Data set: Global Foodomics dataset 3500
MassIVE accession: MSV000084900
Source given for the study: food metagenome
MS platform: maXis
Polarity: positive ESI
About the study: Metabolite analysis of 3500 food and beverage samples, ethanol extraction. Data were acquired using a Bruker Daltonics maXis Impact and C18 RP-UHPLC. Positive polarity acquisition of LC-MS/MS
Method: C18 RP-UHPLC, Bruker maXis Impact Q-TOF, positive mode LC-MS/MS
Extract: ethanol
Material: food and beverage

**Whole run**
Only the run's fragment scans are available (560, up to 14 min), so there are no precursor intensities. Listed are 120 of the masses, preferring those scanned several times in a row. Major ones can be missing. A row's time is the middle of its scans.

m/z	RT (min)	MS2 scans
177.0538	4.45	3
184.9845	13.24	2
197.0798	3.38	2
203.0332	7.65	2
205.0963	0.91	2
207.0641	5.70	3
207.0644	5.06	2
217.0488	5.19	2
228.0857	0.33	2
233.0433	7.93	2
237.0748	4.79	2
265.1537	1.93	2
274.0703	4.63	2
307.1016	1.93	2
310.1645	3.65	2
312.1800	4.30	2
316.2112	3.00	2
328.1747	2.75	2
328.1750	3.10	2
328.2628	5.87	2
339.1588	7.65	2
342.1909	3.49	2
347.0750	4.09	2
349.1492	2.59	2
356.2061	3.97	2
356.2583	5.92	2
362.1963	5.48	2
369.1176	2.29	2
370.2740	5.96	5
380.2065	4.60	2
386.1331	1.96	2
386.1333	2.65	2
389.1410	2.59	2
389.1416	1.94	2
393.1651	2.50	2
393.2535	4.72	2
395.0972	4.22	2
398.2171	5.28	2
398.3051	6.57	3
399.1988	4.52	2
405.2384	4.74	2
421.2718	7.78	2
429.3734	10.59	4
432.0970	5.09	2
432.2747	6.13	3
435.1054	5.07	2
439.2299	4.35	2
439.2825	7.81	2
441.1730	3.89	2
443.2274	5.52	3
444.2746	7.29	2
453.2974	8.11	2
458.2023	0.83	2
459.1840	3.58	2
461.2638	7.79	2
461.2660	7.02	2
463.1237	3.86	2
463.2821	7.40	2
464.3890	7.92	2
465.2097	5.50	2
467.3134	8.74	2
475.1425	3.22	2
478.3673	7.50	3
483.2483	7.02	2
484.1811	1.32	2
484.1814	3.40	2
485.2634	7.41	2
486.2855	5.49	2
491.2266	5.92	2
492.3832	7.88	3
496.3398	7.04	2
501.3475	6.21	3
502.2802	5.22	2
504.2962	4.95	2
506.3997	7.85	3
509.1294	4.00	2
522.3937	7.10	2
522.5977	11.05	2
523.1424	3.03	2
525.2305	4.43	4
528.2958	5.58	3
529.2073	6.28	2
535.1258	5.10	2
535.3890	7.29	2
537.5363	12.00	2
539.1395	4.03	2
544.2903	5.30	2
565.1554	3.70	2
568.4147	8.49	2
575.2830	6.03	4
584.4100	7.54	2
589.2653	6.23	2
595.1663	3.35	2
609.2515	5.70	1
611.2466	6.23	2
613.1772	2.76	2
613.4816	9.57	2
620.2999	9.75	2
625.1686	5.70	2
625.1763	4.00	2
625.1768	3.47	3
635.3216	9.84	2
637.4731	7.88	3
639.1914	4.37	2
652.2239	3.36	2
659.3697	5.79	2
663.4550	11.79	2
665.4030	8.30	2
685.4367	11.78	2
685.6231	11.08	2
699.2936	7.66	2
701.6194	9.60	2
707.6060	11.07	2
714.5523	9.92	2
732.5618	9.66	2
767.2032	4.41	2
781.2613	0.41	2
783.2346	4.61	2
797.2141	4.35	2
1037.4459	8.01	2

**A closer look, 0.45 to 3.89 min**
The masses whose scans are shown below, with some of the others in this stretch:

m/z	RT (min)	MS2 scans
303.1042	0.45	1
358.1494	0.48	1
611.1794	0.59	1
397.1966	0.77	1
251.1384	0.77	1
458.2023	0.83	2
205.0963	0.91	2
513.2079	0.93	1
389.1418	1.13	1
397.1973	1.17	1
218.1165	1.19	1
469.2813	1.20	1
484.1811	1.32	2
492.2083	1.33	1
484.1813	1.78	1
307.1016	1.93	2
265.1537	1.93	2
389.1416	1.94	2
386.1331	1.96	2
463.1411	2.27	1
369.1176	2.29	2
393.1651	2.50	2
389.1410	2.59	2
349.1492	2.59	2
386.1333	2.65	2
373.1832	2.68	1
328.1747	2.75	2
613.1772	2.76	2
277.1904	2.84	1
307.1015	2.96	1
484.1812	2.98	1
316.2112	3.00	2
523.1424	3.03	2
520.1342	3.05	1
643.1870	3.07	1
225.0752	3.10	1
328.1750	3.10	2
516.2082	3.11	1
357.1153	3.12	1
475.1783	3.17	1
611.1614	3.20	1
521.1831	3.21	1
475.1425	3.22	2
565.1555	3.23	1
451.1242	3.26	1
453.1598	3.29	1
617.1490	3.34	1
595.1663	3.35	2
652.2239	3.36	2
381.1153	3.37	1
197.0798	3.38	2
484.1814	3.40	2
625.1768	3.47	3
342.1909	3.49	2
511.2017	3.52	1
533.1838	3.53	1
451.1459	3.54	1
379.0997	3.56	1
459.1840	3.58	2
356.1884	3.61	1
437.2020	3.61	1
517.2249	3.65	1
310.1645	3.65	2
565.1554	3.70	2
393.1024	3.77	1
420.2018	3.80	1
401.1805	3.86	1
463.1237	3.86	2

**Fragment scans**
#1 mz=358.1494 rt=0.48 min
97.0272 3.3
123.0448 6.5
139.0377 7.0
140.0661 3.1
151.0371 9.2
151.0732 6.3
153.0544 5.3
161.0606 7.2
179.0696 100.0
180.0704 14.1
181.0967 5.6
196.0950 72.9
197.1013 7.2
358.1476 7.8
Tentative composition C16H24NO8+.
Peak formulas, by exact mass: 358.1476: C16H24NO8+ (precursor); 196.0950: C10H14NO3+; 179.0696: C10H11O3+; 153.0544: C8H9O3+; 151.0732: C9H11O2+; 151.0371: C8H7O3+; 139.0377: C7H7O3+; 123.0448: C7H7O2+

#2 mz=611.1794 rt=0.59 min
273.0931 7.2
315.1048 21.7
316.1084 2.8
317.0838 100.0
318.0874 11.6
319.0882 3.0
Ion C22H36NaO18+, likely [2M+Na]+ of C11H18O9; structure open. Another ion of the same compound would help confirm this.

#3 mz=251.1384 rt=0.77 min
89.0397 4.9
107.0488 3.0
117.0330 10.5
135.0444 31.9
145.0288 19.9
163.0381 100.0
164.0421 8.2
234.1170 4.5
Likely Caffeoyl putrescin, NCCCCNC(=O)C=Cc1ccc(O)c(O)c1 (C13H18N2O3, [M+H]+). Class: Cinnamic acids and derivatives.
Candidates for C13H18N2O3 [M+H]+, with the chance of each: Caffeoyl putrescin, NCCCCNC(=O)C=Cc1ccc(O)c(O)c1 88%; something else 12%
Peak formulas, by exact mass: 163.0381: C9H7O3+ caffeoyl acylium; 135.0444: C8H7O2+ (piece *C=Cc1ccc(O)c(O)c1); 117.0330: C8H5O+; 89.0397: C7H5+

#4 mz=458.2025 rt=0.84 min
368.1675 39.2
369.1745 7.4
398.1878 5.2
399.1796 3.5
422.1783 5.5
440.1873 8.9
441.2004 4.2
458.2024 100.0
Precursor loses H2O to 440.1873, 2 H2O to 422.1783. Ranked ion formulas (unconfirmed): C21H32NO10+, score 0.37. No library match.

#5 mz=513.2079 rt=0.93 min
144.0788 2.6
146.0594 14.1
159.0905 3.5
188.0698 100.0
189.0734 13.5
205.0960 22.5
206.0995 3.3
Ranked ion formulas (unconfirmed): C23H33N2O11+, score 0.09. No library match.

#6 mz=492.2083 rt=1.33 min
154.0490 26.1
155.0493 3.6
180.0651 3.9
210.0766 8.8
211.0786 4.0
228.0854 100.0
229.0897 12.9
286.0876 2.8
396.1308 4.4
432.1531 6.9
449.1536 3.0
Ranked ion formulas (unconfirmed): C21H34NO12+, score 0.32. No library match.

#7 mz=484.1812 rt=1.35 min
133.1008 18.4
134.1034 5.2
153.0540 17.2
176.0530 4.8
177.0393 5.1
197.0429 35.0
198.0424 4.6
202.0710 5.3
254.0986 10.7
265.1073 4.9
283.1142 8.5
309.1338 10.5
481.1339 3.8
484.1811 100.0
Fragments with one fitting formula: 133.1008 C10H13+. No formula scored well. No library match.

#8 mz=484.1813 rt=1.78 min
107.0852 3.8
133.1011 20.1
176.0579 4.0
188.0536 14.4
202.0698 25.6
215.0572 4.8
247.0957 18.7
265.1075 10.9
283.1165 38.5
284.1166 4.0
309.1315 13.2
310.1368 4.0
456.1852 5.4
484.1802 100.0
Precursor loses CO to 456.1852. Fragments with one fitting formula: 133.1011 C10H13+, 107.0852 C8H11+. Ranked ion formulas (unconfirmed): C22H30NO11+, score 0.37. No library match.

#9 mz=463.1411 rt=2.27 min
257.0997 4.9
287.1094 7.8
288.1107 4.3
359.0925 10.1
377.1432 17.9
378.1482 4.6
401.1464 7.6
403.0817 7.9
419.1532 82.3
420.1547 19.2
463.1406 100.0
Tentative composition C19H27O13+. Another ion of the same compound would help confirm this.
Peak formulas, by exact mass: 463.1406: C19H27O13+ (precursor); 419.1532: C18H27O11+ (loss of CO2); 403.0817: C16H19O12+ (loss of C3H8O); 377.1432: C16H25O10+ (loss of C3H2O3); 359.0925: C15H19O10+; 287.1094: C13H19O7+; 257.0997: C12H17O6+

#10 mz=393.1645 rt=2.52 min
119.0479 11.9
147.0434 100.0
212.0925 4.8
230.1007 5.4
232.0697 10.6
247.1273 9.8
Ranked ion formulas (unconfirmed): C19H25N2O7+, score 0.28. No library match.

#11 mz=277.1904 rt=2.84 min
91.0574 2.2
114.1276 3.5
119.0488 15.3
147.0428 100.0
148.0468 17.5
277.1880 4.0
Ion C16H25N2O2+, likely [M+H]+ of C16H24N2O2; structure open. Class: Cinnamic acids and derivatives.
Candidates for C16H24N2O2 [M+H]+, with the chance of each: NCCCCCCCNC(=O)C=Cc1ccc(O)cc1 (in silico) 5%; CN(C)CCCCCNC(=O)C=Cc1ccc(O)cc1 (in silico) 5%; CCN(CC)CCCNC(=O)C=Cc1ccc(O)cc1 5%; something else 85%
Peak formulas, by exact mass: 277.1880: C16H25N2O2+ (precursor); 147.0428: C9H7O2+; 119.0488: C8H7O+

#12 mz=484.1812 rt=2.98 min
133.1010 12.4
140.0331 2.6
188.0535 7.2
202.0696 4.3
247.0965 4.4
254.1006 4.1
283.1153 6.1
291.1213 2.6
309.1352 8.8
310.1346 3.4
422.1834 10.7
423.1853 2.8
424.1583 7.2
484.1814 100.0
Precursor loses C2H4O2 to 424.1583. Fragments with one fitting formula: 133.1010 C10H13+. No formula scored well. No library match.

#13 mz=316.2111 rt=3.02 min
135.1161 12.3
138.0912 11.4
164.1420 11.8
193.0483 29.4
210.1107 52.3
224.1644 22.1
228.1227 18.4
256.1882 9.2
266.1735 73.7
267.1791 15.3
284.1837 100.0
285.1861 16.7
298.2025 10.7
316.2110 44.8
Tentative composition C16H30NO5+.
Peak formulas, by exact mass: 316.2110: C16H30NO5+ (precursor); 298.2025: C16H28NO4+ (loss of H2O); 284.1837: C15H26NO4+ (loss of CH4O); 266.1735: C15H24NO3+; 256.1882: C14H26NO3+ (loss of C2H4O2); 228.1227: C11H18NO4+ (loss of C5H12O); 224.1644: C13H22NO2+ (loss of C3H8O3); 164.1420: C11H18N+; 138.0912: C8H12NO+; 135.1161: C10H15+

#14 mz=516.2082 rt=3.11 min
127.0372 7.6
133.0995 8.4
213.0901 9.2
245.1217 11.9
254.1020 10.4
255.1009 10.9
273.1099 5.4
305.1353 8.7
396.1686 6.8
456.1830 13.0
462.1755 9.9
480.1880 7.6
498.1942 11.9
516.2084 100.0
Precursor loses H2O to 498.1942, 2 H2O to 480.1880, 3 H2O to 462.1755, C2H4O2 to 456.1830. No formula scored well. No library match.

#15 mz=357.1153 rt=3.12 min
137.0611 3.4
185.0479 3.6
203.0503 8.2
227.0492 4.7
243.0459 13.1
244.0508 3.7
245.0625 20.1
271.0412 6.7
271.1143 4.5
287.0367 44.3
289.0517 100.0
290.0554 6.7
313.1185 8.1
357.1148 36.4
Ion C14H22NaO9+, likely [M+Na]+ of C14H22O9; structure open.
Candidates for C14H22O9 [M+Na]+, with the chance of each: C=CC(C)(C)OC1OC(COC(=O)CC(=O)O)C(O)C(O)C1O (in silico) 9%; CC(C)=CCOC1OC(COC(=O)CC(=O)O)C(O)C(O)C1O (in silico) 3%; something else 88%
Peak formulas, by exact mass: 357.1148: C14H22NaO9+ (precursor); 289.0517: C9H14NaO9+ (loss of C5H8); 287.0367: C9H12NaO9+ (loss of C5H10); 271.1143: C11H20NaO6+ (loss of C3H2O3); 243.0459: C8H12NaO7+; 227.0492: C8H12NaO6+; 203.0503: C6H12NaO6+

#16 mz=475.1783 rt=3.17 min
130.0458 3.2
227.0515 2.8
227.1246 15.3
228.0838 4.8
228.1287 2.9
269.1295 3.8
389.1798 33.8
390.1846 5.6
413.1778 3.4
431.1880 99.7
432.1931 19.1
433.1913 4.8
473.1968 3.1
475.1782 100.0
Ion C19H32NaO12+, likely [M+Na]+ of C19H32O12; structure open.
Peak formulas, by exact mass: 475.1782: C19H32NaO12+ (precursor); 431.1880: C18H32NaO10+ (loss of CO2)

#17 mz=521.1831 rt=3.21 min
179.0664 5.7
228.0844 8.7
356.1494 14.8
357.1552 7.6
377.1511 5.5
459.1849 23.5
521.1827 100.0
Ion C20H34NaO14+, likely [M+Na]+ of C20H34O14; structure open. A better scan would help confirm this.
Candidates for C20H34O14 [M+Na]+, with the chance of each: CC(C)OC1OC(COC(=O)CC(C)(O)CC(=O)O)C(O)C(OC2OCC(O)C(O)C2O)C1O (in silico) 5%; CC(C)OC1OC(COC(=O)CC(C)(O)CC(=O)O)C(O)C(O)C1OC1OCC(O)(CO)C1O (in silico) 5%; something else 90%
Peak formulas, by exact mass: 521.1827: C20H34NaO14+ (precursor); 459.1849: C19H32NaO11+ (loss of CH2O3); 357.1552: C17H25O8+; 179.0664: C8H12NaO3+

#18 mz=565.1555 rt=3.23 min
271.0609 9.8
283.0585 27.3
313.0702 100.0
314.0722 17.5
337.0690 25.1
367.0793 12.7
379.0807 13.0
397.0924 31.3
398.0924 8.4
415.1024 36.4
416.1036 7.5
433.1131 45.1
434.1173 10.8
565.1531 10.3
Ion C26H29O14+, likely [M+H]+ of C26H28O14; structure open. Class: Flavonoids.
Candidates for C26H28O14 [M+H]+, with the chance of each: Isovitexin 2''-O-arabinoside, O=c1cc(-c2ccc(O)cc2)oc2cc(O)c(C3OC(CO)C(O)C(O)C3OC3OCC(O)C(O)C3O)c(O)c12 10%; O=c1cc(-c2ccc(O)cc2)oc2c(C3OC(CO)C(O)C(O)C3OC3OCC(O)C(O)C3O)c(O)cc(O)c12 6%; O=c1cc(-c2ccc(O)cc2)oc2c(C3OC(CO)C(O)C(O)C3OC3OC(CO)C(O)C3O)c(O)cc(O)c12 4%; something else 80%
Peak formulas, by exact mass: 565.1531: C26H29O14+ (precursor); 433.1131: C21H21O10+; 367.0793: C20H15O7+; 337.0690: C19H13O6+; 313.0702: C17H13O6+; 283.0585: C16H11O5+; 271.0609: C15H11O5+

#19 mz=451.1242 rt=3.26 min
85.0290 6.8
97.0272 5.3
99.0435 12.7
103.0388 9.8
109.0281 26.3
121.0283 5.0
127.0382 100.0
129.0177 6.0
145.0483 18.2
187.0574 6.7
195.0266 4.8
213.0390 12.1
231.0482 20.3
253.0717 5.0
Ion C21H23O11+, likely [M+H]+ of C21H22O11; structure open. A better scan would help confirm this.
Candidates for C21H22O11 [M+H]+, with the chance of each: Astilbin, CC1OC(OC2C(=O)c3c(O)cc(O)cc3OC2c2ccc(O)c(O)c2)C(O)C(O)C1O 18%; OCC1OC(OC2=Cc3c(O)cc(O)cc3OC2c2ccc(O)c(O)c2)C(O)C(O)C1O 3%; something else 79%
Peak formulas, by exact mass: 253.0717: C12H13O6+; 231.0482: C9H11O7+; 213.0390: C9H9O6+; 195.0266: C9H7O5+; 187.0574: C8H11O5+; 145.0483: C6H9O4+; 129.0177: C5H5O4+; 127.0382: C6H7O3+; 121.0283: C7H5O2+; 109.0281: C6H5O2+; 103.0388: C4H7O3+; 99.0435: C5H7O2+; 97.0272: C5H5O2+; 85.0290: C4H5O2+

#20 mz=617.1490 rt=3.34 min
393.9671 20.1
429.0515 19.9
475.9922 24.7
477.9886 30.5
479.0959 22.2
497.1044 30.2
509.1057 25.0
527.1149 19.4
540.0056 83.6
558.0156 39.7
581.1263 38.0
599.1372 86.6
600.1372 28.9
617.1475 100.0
Tentatively Vicenin 2, O=c1cc(-c2ccc(O)cc2)oc2c(C3OC(CO)C(O)C(O)C3O)c(O)c(C3OC(CO)C(O)C(O)C3O)c(O)c12 (C27H30O15, [M+Na]+).
Candidates for C27H30O15 [M+Na]+, with the chance of each: Vicenin 2, O=c1cc(-c2ccc(O)cc2)oc2c(C3OC(CO)C(O)C(O)C3O)c(O)c(C3OC(CO)C(O)C(O)C3O)c(O)c12 64%; O=c1c(-c2ccc(O)cc2)coc2c(C3OC(CO)C(O)C(O)C3O)c(O)c(C3OC(CO)C(O)C(O)C3O)c(O)c12 17%; chrysoeriol C-hexoside-C-pentoside, COc1cc(-c2cc(=O)c3c(O)cc(O)c(C4OC(CO)C(O)C(O)C4O)c3o2)cc(C2OC(O)C(O)C2CO)c1O 5%; something else 14%
Peak formulas, by exact mass: 617.1475: C27H30NaO15+ (precursor); 599.1372: C27H28NaO14+ (loss of H2O)

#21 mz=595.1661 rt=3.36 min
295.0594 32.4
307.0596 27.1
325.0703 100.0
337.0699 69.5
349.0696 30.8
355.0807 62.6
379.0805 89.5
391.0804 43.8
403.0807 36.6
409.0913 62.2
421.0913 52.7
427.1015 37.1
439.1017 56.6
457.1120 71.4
Elutes with scan 20, and the two masses fit one molecule, C27H30O15, as [M+Na]+ there and [M+H]+ here. Putatively Vicenin 2 (C27H30O15, [M+H]+): C1(O)C(CO)OC(c2c(O)c(C3OC(CO)C(O)C(O)C3O)c3oc(-c4ccc(O)cc4)cc(=O)c3c2O)C(O)C1O The isomer 5,7-dihydroxy-3-(4-hydroxyphenyl)-6,8-bis[3,4,5-trihydroxy-6-(hydroxymethyl)oxan-2-yl]chromen-4-one (O=c1c(-c2ccc(O)cc2)coc2c(C3OC(CO)C(O)C(O)C3O)c(O)c(C3OC(CO)C(O)C(O)C3O)c(O)c12) fits about as well. Compound class: Phenylpropanoids and polyketides / Flavonoids.
Peak formulas, by exact mass: 439.1017: C16H23O14+; 427.1015: C22H19O9+; 421.0913: C16H21O13+; 355.0807: C19H15O7+; 337.0699: C19H13O6+; 325.0703: C18H13O6+; 307.0596: C18H11O5+; 295.0594: C17H11O5+

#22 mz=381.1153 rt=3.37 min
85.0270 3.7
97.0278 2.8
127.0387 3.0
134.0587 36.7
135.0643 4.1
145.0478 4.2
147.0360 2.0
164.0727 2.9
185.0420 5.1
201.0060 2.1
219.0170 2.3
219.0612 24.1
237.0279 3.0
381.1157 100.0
Ion C16H22NaO9+, likely [M+Na]+ of C16H22O9; structure open.

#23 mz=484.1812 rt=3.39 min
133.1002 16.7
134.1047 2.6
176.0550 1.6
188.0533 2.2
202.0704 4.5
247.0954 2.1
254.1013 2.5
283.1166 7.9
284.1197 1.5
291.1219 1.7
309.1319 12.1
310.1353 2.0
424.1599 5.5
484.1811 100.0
Precursor loses C2H4O2 to 424.1599. No formula scored well. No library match.

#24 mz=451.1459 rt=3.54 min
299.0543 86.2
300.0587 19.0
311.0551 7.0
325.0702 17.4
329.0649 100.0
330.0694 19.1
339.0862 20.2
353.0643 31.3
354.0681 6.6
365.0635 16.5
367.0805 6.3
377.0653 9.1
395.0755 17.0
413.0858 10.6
Ranked ion formulas (unconfirmed): C19H23N4O9+, score 0.12. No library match.

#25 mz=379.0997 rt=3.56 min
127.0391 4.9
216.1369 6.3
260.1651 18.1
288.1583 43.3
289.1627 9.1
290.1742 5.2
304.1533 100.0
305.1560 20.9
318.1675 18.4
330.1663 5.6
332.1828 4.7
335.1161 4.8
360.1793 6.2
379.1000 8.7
Tentative composition C16H20NaO9+. A better scan would help confirm this. Some main peaks are unassigned, so the spectrum may be mixed.

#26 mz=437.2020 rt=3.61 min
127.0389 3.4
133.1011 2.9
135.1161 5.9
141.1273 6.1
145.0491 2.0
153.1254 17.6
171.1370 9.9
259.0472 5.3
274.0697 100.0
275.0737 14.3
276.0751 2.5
Ion C19H33O11+, likely [M+H]+ of C19H32O11; structure open. Another ion of the same compound would help confirm this.
Peak formulas, by exact mass: 171.1370: C10H19O2+; 153.1254: C10H17O+; 141.1273: C9H17O+; 135.1161: C10H15+

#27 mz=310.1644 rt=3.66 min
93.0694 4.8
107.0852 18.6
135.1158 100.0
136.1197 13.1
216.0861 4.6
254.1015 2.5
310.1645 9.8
Tentative composition C16H24NO5+.
Peak formulas, by exact mass: 310.1645: C16H24NO5+ (precursor); 216.0861: C9H14NO5+ (loss of C7H10); 135.1158: C10H15+; 107.0852: C8H11+; 93.0694: C7H9+

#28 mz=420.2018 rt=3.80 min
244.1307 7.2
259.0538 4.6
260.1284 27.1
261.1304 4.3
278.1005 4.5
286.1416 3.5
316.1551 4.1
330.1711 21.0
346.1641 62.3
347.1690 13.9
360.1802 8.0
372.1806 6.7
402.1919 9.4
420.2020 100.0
Precursor loses H2O to 402.1919, C2H4O2 to 360.1802. Ranked ion formulas (unconfirmed): C22H30NO7+, score 0.76. The first would be C22H29NO7 as [M+H]+. If C22H30NO7+: fragments: 402.1919 C22H28NO6+, 372.1806 C21H26NO5+, 360.1802 C20H26NO5+, 346.1641 C19H24NO5+, 330.1711 C19H24NO4+, 316.1551 C18H22NO4+, 286.1416 C17H20NO3+, 278.1005 C14H16NO5+, 260.1284 C15H18NO3+, 244.1307 C15H18NO2+. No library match.

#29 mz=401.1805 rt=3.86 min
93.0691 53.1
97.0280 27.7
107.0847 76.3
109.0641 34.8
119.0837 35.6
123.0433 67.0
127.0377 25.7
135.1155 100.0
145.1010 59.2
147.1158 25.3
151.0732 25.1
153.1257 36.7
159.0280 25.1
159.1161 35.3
Ion C19H29O9+, likely [M+H]+ of C19H28O9; structure open.
Peak formulas, by exact mass: 159.1161: C12H15+; 159.0280: C6H7O5+; 153.1257: C10H17O+; 151.0732: C9H11O2+; 147.1158: C11H15+; 145.1010: C11H13+; 135.1155: C10H15+; 127.0377: C6H7O3+; 123.0433: C7H7O2+; 119.0837: C9H11+; 109.0641: C7H9O+; 107.0847: C8H11+; 97.0280: C5H5O2+; 93.0691: C7H9+

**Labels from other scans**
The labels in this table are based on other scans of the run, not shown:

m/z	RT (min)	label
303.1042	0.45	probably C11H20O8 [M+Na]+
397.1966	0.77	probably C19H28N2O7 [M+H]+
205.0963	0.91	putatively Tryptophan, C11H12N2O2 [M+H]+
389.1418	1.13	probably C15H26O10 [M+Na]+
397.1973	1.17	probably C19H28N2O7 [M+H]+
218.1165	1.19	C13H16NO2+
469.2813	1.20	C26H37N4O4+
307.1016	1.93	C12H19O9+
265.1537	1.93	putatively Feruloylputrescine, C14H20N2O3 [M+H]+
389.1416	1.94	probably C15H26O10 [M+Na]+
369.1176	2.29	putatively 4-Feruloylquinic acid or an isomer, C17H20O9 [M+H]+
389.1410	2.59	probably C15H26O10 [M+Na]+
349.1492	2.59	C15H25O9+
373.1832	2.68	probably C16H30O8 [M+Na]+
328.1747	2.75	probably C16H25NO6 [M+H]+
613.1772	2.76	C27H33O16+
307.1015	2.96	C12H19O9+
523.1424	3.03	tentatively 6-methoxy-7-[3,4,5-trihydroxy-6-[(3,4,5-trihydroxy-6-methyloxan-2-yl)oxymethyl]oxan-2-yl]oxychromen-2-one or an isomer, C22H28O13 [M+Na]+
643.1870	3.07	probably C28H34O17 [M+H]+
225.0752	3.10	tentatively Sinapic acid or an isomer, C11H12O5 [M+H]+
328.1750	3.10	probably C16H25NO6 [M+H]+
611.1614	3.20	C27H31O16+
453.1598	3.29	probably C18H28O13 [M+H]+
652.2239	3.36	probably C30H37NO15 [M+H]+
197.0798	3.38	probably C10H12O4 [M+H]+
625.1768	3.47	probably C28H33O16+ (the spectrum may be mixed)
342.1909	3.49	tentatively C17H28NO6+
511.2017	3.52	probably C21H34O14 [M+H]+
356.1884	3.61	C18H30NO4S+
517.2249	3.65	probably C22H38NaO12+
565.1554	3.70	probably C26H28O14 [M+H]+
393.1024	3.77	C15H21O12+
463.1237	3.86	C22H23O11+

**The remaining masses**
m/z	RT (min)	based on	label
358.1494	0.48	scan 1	tentatively C16H24NO8+
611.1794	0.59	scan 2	probably C11H18O9 [2M+Na]+
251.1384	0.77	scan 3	likely Caffeoyl putrescin, C13H18N2O3 [M+H]+
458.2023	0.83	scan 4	no label
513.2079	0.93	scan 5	no label
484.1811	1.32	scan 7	no label
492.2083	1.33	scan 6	no label
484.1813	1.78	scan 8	no label
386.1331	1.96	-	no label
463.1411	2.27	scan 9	tentatively C19H27O13+
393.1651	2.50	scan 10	no label
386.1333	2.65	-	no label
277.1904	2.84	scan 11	probably C16H24N2O2 [M+H]+
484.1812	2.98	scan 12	no label
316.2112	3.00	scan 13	tentatively C16H30NO5+
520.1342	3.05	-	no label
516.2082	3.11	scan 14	no label
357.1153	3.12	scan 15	probably C14H22O9 [M+Na]+
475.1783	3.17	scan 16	probably C19H32O12 [M+Na]+
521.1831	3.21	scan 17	probably C20H34O14 [M+Na]+
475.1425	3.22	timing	probably [M+Na]+ of the molecule that gives 453.1598 (C18H28O13)
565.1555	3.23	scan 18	probably C26H28O14 [M+H]+
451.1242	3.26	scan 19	probably C21H22O11 [M+H]+
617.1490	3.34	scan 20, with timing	probably [M+Na]+ of the molecule that gives 595.1663 (putatively Vicenin 2 or an isomer)
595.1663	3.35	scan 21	putatively Vicenin 2 or an isomer, C27H30O15 [M+H]+
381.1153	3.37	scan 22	probably C16H22O9 [M+Na]+
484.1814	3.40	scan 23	no label
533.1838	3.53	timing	probably [M+Na]+ of the molecule that gives 511.2017 (C21H34O14)
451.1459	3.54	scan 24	no label
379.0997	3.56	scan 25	tentatively C16H20NaO9+ (the spectrum may be mixed)
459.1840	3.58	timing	probably [M+Na]+ of the molecule that gives 437.2020 (C19H32O11)
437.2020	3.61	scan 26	probably C19H32O11 [M+H]+
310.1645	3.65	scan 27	tentatively C16H24NO5+
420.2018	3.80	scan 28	no label
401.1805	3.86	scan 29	probably C19H28O9 [M+H]+

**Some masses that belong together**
- At 3.29 min, 2 masses probably come from one molecule, C18H28O13: 453.1598 [M+H]+ and 475.1425 [M+Na]+.
- At 3.35 min, 2 masses probably come from one molecule, putatively Vicenin 2 or an isomer (C27H30O15): 595.1663 [M+H]+ and 617.1490 [M+Na]+.
- At 3.52 min, 2 masses probably come from one molecule, C21H34O14: 511.2017 [M+H]+ and 533.1838 [M+Na]+.
- At 3.61 min, 2 masses probably come from one molecule, C19H32O11: 437.2020 [M+H]+ and 459.1840 [M+Na]+.